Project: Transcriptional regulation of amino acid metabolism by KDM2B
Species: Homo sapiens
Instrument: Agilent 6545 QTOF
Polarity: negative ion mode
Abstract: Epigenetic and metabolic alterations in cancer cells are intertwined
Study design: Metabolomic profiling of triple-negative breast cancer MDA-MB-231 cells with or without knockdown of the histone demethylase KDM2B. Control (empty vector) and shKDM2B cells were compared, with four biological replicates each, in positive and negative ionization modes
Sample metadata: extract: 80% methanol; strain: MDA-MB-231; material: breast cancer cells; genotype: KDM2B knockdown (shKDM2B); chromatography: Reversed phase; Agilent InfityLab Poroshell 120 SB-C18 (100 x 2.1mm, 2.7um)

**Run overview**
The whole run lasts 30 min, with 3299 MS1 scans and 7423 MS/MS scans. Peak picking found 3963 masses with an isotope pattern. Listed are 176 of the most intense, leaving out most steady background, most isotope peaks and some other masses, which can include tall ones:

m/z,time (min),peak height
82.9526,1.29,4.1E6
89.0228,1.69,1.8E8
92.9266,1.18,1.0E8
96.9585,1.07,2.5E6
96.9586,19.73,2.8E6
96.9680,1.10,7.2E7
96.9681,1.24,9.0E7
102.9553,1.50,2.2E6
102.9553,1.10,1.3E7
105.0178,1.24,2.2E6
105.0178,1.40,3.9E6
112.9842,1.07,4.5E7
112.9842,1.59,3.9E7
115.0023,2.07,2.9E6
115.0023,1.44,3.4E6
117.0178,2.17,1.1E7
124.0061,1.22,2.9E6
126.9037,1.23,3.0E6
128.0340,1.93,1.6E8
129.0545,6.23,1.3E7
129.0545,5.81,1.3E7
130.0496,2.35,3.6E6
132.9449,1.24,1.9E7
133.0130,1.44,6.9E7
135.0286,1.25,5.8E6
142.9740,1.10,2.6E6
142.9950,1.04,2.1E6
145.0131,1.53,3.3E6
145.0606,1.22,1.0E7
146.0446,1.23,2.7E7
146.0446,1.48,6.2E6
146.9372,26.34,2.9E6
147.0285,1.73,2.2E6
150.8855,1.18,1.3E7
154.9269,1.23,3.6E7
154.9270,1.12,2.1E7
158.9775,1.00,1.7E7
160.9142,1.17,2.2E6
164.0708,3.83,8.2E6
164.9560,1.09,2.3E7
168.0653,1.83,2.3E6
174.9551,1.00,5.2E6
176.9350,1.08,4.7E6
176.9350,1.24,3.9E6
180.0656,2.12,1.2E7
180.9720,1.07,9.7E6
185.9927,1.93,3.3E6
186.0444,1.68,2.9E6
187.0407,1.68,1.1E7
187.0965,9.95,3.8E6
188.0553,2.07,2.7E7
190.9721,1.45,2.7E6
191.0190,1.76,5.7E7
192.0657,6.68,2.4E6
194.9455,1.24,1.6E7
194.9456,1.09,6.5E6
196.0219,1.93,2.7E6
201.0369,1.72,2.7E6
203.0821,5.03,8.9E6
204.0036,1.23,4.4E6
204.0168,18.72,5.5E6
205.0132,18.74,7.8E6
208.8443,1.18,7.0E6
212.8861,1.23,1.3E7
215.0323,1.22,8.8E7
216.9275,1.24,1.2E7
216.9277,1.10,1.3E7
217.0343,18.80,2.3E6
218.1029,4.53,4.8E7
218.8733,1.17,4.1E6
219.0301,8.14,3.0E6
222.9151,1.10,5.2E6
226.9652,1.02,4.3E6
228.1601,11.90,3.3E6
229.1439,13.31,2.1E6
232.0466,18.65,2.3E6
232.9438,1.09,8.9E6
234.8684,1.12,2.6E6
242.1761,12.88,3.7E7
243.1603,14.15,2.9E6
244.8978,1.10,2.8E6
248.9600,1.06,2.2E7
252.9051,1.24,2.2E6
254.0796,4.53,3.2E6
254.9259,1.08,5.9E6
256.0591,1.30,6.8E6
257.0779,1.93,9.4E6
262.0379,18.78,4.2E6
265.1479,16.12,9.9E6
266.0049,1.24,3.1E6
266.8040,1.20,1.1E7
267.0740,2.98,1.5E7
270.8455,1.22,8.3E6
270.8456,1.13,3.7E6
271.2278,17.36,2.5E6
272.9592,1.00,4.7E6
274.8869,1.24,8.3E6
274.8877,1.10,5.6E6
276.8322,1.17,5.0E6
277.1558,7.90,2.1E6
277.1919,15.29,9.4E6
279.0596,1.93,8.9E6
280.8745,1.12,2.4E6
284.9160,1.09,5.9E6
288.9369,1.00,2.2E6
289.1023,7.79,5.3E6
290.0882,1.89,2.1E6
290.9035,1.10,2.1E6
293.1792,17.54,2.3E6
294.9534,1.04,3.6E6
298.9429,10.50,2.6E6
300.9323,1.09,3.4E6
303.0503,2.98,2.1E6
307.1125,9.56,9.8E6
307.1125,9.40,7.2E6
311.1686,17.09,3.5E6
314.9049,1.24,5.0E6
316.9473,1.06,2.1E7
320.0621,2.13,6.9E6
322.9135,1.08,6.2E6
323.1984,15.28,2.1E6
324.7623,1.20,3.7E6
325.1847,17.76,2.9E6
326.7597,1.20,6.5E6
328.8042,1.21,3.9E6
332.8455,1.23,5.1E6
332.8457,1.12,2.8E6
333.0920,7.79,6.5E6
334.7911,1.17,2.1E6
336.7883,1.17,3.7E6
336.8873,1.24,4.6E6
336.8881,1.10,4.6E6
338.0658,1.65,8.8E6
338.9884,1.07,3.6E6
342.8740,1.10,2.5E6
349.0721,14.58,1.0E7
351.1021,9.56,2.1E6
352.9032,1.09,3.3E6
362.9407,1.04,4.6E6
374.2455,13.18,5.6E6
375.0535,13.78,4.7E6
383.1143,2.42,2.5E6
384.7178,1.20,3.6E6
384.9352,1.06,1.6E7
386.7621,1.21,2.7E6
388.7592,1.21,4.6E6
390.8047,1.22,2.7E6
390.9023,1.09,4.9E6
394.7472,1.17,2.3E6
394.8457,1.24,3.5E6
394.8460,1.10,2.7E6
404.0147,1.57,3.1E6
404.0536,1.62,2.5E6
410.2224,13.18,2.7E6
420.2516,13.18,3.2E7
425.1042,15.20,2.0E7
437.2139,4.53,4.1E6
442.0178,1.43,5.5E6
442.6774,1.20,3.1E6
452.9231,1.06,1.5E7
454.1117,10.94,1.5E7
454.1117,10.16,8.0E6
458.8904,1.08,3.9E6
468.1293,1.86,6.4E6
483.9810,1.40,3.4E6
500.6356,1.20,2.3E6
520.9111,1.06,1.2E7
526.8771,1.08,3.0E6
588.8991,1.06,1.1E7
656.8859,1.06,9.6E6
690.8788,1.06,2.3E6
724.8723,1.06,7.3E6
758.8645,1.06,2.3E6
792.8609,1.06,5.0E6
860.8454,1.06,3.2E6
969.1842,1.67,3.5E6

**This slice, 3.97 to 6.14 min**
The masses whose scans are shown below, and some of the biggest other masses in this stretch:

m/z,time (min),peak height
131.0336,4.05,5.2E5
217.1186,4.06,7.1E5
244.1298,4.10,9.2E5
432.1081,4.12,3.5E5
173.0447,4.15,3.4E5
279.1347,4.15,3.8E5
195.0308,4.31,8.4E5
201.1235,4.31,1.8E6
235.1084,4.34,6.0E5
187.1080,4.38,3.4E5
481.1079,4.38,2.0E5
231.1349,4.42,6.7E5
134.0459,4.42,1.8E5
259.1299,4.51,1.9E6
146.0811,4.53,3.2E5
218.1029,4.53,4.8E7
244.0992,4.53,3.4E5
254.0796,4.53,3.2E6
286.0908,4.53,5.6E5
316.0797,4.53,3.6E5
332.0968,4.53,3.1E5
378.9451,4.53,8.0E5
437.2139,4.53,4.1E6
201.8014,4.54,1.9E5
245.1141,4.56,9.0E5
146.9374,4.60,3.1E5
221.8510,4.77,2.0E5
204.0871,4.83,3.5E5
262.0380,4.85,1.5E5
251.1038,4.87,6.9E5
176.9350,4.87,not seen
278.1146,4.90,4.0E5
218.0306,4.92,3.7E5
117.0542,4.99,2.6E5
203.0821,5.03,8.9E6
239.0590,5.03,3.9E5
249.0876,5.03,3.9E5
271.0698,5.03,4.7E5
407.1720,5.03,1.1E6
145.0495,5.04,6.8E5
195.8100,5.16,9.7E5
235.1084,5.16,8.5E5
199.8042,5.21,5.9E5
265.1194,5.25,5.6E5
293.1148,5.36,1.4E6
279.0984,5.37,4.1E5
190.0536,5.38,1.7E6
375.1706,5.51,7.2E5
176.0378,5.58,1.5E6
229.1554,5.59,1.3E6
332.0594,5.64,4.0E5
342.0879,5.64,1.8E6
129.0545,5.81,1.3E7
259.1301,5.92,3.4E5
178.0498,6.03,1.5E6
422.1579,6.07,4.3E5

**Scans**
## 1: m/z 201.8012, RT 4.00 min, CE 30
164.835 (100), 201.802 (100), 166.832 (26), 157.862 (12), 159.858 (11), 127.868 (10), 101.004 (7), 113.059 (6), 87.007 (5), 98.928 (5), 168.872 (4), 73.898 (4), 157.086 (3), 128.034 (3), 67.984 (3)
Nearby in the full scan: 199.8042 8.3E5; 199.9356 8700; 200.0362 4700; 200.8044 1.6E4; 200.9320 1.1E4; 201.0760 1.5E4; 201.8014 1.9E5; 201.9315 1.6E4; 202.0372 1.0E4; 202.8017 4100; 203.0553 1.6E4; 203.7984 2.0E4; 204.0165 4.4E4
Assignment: Reads as inorganic or metal-containing ion. Confidence 0.80.

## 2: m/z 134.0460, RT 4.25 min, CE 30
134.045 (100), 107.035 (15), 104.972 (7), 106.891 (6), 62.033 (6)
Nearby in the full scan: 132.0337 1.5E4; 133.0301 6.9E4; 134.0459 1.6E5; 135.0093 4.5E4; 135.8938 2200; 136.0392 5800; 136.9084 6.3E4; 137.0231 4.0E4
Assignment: Tentative composition C4H8NO4-. This scan alone may not settle the call.

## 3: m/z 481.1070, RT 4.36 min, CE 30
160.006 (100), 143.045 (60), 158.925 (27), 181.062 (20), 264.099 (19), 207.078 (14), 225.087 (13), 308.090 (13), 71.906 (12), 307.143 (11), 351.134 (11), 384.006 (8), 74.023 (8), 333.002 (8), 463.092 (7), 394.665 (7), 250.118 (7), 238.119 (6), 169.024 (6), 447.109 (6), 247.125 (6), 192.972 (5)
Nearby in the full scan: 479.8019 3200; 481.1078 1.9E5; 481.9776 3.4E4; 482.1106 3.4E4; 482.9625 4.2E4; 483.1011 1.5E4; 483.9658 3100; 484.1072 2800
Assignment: Unknown.

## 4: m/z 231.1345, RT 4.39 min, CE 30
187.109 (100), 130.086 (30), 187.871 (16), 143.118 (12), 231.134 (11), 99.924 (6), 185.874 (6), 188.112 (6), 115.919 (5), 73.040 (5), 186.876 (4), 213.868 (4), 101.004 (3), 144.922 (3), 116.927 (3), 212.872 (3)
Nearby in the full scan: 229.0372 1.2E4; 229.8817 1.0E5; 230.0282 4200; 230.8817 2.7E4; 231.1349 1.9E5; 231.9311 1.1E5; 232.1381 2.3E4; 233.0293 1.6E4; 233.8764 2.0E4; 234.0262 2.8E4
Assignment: Composition C10H19N2O4-; not identified further. This scan alone may not settle the call.

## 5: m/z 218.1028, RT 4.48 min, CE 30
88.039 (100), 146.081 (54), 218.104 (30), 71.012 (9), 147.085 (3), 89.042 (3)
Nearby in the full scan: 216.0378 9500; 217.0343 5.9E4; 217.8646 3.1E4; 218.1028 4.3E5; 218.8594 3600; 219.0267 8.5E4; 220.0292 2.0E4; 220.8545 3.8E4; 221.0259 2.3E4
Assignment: Best structure, with high confidence: pantothenic acid, CC(C)(CO)C(O)C(=O)NCCC(=O)O (C9H17NO5, [M-H]-). Confidence 0.97. Likely class: Organooxygen compounds.
Peak formulas, by exact mass: 71.012 C3H3O2-; 88.039 C3H6NO2-; 146.081 C6H12NO3- loss of C3H4O2; 218.104 C9H16NO5- (precursor)
Chance of each structure for C9H17NO5 [M-H]-: pantothenic acid, CC(C)(CO)C(O)C(=O)NCCC(=O)O (97%); not listed (3%)

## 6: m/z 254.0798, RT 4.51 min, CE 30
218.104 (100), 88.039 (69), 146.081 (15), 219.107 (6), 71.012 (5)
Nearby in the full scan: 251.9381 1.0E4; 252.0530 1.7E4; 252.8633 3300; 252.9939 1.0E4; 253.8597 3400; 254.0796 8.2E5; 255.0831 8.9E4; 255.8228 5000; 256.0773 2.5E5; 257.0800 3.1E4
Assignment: Comes out with scan 5, and together they fit one molecule, C9H17NO5, as [M-H]- there and [M+Cl]- here. The ion is then C9H17ClNO5-.

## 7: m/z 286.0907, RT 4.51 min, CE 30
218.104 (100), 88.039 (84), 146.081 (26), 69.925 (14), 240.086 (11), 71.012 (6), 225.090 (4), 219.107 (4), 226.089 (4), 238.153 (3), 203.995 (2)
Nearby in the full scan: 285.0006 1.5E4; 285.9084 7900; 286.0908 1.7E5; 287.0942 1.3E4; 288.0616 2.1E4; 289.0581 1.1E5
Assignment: Elutes with scan 5, and together they fit one molecule, C9H17NO5, as [M-H]- there and [M-H+HCOONa]- here. So this ion is probably C10H17NNaO7-.

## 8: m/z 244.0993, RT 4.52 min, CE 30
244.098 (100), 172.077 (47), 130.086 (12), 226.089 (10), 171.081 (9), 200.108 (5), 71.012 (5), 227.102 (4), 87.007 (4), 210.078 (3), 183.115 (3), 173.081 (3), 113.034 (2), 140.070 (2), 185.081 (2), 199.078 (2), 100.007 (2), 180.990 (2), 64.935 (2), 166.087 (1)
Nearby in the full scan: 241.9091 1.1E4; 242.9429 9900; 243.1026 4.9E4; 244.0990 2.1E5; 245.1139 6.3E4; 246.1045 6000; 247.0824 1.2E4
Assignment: Losses from the precursor: CO2 to 200.108.

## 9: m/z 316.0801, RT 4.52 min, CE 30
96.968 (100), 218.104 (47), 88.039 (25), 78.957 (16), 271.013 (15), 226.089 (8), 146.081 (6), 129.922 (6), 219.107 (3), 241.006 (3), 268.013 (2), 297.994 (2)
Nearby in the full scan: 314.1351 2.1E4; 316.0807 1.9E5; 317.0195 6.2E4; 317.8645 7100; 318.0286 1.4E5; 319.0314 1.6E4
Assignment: Tentative composition C9H19NO9P-. Confidence 0.60.
Peak formulas, by exact mass: 78.957 O3P-; 88.039 C3H6NO2-; 96.968 H2O4P-; 146.081 C6H12NO3-

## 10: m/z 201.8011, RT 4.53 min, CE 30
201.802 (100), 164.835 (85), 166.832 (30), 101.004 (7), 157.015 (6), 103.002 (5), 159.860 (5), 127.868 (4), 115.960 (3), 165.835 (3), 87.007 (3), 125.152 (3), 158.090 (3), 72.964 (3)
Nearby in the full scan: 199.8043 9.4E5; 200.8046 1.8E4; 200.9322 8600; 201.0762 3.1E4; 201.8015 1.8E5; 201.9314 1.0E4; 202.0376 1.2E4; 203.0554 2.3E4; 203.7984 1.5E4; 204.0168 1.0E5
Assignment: Reads as inorganic or metal-containing ion. Confidence 0.80.

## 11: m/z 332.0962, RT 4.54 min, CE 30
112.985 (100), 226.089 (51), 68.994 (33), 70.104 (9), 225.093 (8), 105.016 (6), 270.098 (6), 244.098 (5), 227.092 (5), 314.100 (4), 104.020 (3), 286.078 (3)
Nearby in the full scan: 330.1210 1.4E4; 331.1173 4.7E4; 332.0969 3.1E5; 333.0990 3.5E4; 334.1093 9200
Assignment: Elutes with scan 5, and the two masses fit one molecule, C9H17NO5, as [M-H]- there and [M+CF3COO]- here. From this scan alone: Tentative composition C11H19NNaO9-. Another ion of the same compound would help confirm this. Confidence 0.85.
Peak formulas, by exact mass: 112.985 C2H2NaO4-

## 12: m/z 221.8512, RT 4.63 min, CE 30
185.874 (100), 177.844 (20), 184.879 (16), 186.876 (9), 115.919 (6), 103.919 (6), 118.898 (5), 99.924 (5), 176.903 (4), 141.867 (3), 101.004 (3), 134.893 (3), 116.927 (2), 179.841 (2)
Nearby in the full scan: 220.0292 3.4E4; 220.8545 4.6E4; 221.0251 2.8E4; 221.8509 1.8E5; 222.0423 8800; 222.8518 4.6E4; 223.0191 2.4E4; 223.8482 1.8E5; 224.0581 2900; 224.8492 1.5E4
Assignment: Reads as inorganic or metal-containing ion. Confidence 0.80.

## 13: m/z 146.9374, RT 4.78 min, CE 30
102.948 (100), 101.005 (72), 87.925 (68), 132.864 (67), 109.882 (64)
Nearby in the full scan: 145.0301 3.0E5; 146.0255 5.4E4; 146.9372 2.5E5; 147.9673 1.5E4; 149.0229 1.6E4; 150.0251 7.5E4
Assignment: Reads as inorganic or metal-containing ion. Confidence 0.65.

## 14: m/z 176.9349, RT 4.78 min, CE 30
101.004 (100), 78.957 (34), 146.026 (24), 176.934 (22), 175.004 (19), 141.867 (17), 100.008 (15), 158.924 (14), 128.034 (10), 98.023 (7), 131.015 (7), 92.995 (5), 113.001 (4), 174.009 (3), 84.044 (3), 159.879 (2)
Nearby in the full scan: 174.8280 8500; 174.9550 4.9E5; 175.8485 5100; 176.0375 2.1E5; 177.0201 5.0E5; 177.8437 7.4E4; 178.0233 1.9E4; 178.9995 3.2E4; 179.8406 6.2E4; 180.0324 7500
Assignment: Losses from the precursor: H3PO4 to 78.957.

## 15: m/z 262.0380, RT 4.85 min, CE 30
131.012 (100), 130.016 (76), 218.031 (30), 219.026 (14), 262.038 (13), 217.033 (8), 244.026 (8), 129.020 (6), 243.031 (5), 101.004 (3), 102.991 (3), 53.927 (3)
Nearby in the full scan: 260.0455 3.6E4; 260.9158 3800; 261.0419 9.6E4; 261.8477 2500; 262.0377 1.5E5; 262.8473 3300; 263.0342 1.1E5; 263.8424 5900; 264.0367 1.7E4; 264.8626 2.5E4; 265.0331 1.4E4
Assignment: Reads as metal adduct ion. Confidence 0.60.

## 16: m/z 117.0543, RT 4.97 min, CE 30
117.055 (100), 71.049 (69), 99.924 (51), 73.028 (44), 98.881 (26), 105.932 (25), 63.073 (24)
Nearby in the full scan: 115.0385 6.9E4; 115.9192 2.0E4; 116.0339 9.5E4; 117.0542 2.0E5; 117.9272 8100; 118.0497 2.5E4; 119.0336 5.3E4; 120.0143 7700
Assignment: Composition C5H9O3-; not identified further.

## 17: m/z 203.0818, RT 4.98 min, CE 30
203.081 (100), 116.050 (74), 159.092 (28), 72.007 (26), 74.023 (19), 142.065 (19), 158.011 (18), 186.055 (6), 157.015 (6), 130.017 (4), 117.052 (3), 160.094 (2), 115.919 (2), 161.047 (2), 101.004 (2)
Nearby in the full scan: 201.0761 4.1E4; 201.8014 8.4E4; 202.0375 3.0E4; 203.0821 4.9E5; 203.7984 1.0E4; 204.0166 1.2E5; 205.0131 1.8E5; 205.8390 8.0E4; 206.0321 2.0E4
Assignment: Putatively Tryptophan (C11H12N2O2, [M-H]-): NC(Cc1c[nH]c2ccccc12)C(=O)O. Compound class: Organoheterocyclic compounds > Indoles and derivatives.
Peak formulas, by exact mass: 74.023 C2H4NO2- glycinate; 116.050 C8H6N- loss of C3H5NO2; 142.065 C10H8N- loss of CH3NO2; 159.092 C10H11N2- loss of CO2; 186.055 C11H8NO2- loss of NH3; 203.081 C11H11N2O2- (precursor)

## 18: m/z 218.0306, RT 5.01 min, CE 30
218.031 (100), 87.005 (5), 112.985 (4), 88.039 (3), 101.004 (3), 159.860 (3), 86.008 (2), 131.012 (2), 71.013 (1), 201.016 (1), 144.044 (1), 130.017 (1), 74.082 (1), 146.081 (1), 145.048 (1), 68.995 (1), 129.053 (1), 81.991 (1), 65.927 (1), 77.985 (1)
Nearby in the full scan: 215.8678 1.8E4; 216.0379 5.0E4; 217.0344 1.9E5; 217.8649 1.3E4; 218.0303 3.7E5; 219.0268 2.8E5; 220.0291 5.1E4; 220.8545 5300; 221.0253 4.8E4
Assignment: No annotation.

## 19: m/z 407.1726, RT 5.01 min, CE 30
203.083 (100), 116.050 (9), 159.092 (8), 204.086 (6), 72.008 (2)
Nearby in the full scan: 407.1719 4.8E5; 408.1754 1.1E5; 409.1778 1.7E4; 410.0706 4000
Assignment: Comes out with scan 17, and the two masses fit one molecule, C11H12N2O2, as [M-H]- there and [2M-H]- here. So this ion is probably C22H23N4O4-.

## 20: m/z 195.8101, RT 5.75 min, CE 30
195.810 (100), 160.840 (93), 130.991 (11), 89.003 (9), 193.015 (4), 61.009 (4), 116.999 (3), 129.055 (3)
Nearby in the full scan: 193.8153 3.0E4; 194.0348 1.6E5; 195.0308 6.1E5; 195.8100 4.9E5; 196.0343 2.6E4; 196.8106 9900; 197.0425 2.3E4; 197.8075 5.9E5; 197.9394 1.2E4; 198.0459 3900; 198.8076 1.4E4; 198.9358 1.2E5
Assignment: Reads as inorganic or metal-containing ion. Confidence 0.80. The spectrum may be mixed.

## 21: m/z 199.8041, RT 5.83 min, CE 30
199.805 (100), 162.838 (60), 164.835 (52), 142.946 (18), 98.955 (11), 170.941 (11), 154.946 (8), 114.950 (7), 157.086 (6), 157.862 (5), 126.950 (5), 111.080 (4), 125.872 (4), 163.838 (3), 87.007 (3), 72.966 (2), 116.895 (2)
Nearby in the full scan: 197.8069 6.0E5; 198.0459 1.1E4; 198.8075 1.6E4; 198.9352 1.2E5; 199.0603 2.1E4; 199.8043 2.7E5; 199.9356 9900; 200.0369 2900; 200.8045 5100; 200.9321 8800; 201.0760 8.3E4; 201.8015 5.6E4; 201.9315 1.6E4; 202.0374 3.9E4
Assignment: Reads as inorganic or metal-containing ion. Confidence 0.80.

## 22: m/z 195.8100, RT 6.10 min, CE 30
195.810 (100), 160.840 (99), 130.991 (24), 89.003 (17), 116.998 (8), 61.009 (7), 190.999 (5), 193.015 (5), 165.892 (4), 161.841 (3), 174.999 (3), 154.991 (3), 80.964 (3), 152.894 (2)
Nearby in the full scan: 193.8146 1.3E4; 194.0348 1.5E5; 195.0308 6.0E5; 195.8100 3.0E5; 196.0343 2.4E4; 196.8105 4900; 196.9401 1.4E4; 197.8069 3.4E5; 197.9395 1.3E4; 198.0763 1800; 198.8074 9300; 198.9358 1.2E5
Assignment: Reads as inorganic or metal-containing ion. Confidence 0.80. The spectrum may be mixed.

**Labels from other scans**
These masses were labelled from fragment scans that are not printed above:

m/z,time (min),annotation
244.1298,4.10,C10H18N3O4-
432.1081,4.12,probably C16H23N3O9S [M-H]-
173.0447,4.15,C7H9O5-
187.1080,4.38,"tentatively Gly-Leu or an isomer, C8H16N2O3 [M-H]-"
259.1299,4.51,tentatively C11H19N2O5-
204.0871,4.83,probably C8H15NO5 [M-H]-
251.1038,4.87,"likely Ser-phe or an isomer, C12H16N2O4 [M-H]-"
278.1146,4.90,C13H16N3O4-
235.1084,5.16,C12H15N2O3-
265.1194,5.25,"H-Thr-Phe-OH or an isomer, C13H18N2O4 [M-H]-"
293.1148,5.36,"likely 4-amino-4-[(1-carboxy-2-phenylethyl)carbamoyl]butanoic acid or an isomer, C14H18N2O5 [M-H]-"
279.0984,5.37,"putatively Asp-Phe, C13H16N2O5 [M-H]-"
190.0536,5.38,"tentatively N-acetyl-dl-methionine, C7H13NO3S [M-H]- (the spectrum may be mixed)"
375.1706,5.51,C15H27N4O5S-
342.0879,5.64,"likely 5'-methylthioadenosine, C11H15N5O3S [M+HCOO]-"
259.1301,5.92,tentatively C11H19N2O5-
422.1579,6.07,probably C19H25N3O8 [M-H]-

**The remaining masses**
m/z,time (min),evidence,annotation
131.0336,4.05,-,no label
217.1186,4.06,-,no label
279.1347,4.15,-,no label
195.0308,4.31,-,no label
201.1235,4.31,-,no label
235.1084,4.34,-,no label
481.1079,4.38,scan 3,no label
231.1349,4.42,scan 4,probably C10H19N2O4-
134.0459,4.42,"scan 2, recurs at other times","tentatively C4H8NO4- (perhaps background, or a peak's tail)"
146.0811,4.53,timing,probably an in-source fragment of the molecule that gives 218.1029 (pantothenic acid)
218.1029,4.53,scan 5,"pantothenic acid, C9H17NO5 [M-H]-"
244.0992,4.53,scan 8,no label
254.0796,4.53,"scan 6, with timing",probably [M+Cl]- of the molecule that gives 218.1029 (pantothenic acid)
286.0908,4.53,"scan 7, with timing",probably [M-H+HCOONa]- of the molecule that gives 218.1029 (pantothenic acid)
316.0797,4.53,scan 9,tentatively C9H19NO9P-
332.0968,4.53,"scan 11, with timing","tentatively C11H19NNaO9-, though it may just be [M+CF3COO]- of the molecule that gives 218.1029 (pantothenic acid)"
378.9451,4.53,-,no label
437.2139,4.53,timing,probably [2M-H]- of the molecule that gives 218.1029 (pantothenic acid)
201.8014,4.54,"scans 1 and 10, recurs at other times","probably an inorganic or metal-containing ion (perhaps background, or a peak's tail)"
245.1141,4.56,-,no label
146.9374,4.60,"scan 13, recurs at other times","probably an inorganic or metal-containing ion (perhaps background, or a peak's tail)"
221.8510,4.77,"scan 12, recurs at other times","probably an inorganic or metal-containing ion (perhaps background, or a peak's tail)"
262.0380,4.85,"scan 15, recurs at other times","probably a metal adduct ion (perhaps background, or a peak's tail)"
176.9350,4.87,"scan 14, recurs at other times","no label (perhaps background, or a peak's tail)"
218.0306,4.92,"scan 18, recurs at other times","no label (perhaps background, or a peak's tail)"
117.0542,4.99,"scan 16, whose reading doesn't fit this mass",no label
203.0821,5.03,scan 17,"putatively Tryptophan, C11H12N2O2 [M-H]-"
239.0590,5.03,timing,probably [M+Cl]- of the molecule that gives 203.0821 (putatively Tryptophan)
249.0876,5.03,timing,probably [M+HCOO]- of the molecule that gives 203.0821 (putatively Tryptophan)
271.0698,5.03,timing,probably [M-H+HCOONa]- of the molecule that gives 203.0821 (putatively Tryptophan)
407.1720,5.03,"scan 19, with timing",probably [2M-H]- of the molecule that gives 203.0821 (putatively Tryptophan)
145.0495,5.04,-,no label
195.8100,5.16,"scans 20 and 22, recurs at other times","probably an inorganic or metal-containing ion (perhaps background, or a peak's tail)"
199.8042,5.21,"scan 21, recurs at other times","probably an inorganic or metal-containing ion (perhaps background, or a peak's tail)"
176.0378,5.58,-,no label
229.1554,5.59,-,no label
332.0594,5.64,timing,probably [M+Cl]- of the molecule that gives 342.0879 (likely 5'-methylthioadenosine)
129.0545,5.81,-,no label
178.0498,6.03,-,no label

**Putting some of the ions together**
- At 4.53 min, 5 masses probably come from one molecule, pantothenic acid (C9H17NO5): 218.1029 [M-H]-, 254.0796 [M+Cl]-, 286.0908 [M-H+HCOONa]-, 437.2139 [2M-H]- and 146.0811 fragment.
- At 5.03 min, 5 masses probably come from one molecule, putatively Tryptophan (C11H12N2O2): 203.0821 [M-H]-, 249.0876 [M+HCOO]-, 239.0590 [M+Cl]-, 271.0698 [M-H+HCOONa]- and 407.1720 [2M-H]-.
- At 5.64 min, 2 masses probably come from one molecule, likely 5'-methylthioadenosine (C11H15N5O3S): 342.0879 [M+HCOO]- and 332.0594 [M+Cl]-.